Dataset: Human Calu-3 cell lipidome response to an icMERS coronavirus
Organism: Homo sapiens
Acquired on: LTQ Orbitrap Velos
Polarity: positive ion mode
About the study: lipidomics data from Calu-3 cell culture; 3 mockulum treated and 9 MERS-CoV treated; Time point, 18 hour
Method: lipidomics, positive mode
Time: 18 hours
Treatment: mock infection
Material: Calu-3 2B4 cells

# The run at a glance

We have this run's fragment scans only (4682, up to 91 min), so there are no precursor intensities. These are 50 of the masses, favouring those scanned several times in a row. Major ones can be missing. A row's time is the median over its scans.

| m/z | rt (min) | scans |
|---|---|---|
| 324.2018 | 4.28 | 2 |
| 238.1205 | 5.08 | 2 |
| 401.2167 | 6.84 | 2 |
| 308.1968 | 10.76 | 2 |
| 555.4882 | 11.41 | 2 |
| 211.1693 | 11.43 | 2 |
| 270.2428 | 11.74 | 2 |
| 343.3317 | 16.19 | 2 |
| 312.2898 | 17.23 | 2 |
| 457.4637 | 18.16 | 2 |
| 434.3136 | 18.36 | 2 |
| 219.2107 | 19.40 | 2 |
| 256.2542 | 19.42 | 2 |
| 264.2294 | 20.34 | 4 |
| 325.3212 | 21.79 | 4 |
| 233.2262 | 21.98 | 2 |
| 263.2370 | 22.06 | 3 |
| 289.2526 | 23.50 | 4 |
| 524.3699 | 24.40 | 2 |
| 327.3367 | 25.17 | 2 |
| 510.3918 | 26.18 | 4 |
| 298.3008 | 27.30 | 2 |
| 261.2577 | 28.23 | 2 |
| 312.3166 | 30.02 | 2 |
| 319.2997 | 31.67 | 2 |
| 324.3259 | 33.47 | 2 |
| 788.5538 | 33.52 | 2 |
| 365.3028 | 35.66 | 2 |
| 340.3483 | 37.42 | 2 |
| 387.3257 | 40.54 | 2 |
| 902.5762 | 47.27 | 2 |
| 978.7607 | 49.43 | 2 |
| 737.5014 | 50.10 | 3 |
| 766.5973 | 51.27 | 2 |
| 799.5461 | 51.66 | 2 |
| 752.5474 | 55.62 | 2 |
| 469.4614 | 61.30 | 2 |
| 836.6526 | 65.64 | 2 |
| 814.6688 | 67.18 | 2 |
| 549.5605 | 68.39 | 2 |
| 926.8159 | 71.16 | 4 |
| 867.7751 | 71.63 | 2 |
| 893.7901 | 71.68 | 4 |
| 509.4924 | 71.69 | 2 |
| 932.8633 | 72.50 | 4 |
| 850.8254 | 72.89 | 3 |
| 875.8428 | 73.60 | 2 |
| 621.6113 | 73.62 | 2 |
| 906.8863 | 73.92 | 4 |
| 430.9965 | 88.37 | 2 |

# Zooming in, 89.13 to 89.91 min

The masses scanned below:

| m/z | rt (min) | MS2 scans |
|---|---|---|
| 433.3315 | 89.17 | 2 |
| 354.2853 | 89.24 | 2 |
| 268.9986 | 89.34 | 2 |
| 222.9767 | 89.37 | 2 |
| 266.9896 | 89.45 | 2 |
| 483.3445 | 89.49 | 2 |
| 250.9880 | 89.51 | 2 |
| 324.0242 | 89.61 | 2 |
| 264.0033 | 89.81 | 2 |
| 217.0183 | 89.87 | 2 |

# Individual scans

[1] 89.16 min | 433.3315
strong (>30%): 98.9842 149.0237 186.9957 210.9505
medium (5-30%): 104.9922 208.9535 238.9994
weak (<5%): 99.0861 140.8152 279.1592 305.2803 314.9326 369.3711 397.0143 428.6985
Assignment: Ion formula probably C27H45O4+. This scan alone may not settle the call. Much of the strong signal is not assigned to this ion.

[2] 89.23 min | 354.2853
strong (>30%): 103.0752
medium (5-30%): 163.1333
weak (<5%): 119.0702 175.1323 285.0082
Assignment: Ion formula probably C17H40NO6+. Likely class: Organooxygen compounds.
Peaks: m/z 103.0752 C5H11O2+ | m/z 119.0702 C5H11O3+ | m/z 163.1333 C8H19O3+
Possible structures for C17H36O6 [M+NH4]+ (probability): CCCCOCCOCCOCOCCOCCOCCCC, p=0.47 | other, p=0.53

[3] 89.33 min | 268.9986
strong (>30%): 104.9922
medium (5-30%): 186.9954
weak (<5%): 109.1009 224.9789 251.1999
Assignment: Reads as salt cluster ion (C6H9O6Na4+).

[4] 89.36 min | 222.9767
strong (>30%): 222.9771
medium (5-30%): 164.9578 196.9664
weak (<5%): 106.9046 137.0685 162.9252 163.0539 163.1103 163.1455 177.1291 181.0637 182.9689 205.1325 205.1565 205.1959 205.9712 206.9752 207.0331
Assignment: Reads as inorganic or metal-containing ion.

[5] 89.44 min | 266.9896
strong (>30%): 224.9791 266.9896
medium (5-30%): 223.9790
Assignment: Reads as inorganic or metal-containing ion.

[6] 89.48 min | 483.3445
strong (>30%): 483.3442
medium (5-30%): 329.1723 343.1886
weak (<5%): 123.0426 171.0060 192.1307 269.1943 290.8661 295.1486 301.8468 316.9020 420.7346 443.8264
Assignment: Ion formula probably C29H48NaO4+.
Peaks: m/z 123.0426 C5H8NaO2+ | m/z 329.1723 C18H26NaO4+ | m/z 343.1886 C19H28NaO4+ | m/z 483.3442 precursor
Possible structures for C29H48O4 [M+Na]+ (probability): 1-O-decyl 2-O-undecyl benzene-1,2-dicarboxylate, CCCCCCCCCCCOC(=O)c1ccccc1C(=O)OCCCCCCCCCC, p=0.13 | 1-O-decyl 2-O-(9-methyldecyl) benzene-1,2-dicarboxylate, CCCCCCCCCCOC(=O)c1ccccc1C(=O)OCCCCCCCCC(C)C, p=0.08 | 2-O-(8-methylnonyl) 1-O-undecyl benzene-1,2-dicarboxylate, CCCCCCCCCCCOC(=O)c1ccccc1C(=O)OCCCCCCCC(C)C, p=0.06 | CC(C)CCCCCCCCOC(=O)c1ccccc1C(=O)OCCCCCCCC(C)C, p=0.06 | 2-O-decan-2-yl 1-O-undecyl benzene-1,2-dicarboxylate, CCCCCCCCCCCOC(=O)c1ccccc1C(=O)OC(C)CCCCCCCC, p=0.05 | other, p=0.62

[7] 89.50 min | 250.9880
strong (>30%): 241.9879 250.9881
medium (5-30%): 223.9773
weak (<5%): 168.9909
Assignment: Reads as inorganic or metal-containing ion.

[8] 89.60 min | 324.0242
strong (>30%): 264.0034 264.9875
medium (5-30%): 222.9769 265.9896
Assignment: Losses from the precursor: C2H4O2 to 264.0034. Candidate ion formulas, none certain: C8H16KNO8P+, score 0.45. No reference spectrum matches.

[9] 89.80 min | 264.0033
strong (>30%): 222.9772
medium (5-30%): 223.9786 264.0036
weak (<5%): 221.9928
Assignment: Reads as inorganic or metal-containing ion.

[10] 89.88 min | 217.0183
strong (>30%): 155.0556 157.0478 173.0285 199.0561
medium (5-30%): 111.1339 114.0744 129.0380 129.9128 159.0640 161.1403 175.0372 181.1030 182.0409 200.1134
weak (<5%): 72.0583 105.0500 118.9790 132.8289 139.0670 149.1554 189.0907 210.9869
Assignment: Losses from the precursor: CO2 to 173.0285. Formula: undetermined. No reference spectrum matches.

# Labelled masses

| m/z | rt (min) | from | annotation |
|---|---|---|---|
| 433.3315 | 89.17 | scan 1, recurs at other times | tentatively C27H45O4+ (the spectrum may be mixed) (perhaps background, or a peak's tail) |
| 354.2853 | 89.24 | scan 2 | tentatively C17H40NO6+ |
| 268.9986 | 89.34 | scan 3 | probably a salt cluster ion |
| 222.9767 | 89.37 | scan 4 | probably an inorganic or metal-containing ion |
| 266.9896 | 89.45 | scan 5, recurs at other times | probably an inorganic or metal-containing ion (perhaps background, or a peak's tail) |
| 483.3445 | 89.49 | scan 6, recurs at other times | tentatively C29H48NaO4+ (perhaps background, or a peak's tail) |
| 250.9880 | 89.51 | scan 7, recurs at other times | probably an inorganic or metal-containing ion (perhaps background, or a peak's tail) |
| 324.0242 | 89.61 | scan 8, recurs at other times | not assigned (perhaps background, or a peak's tail) |
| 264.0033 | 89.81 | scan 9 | probably an inorganic or metal-containing ion |
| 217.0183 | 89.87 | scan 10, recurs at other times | not assigned (perhaps background, or a peak's tail) |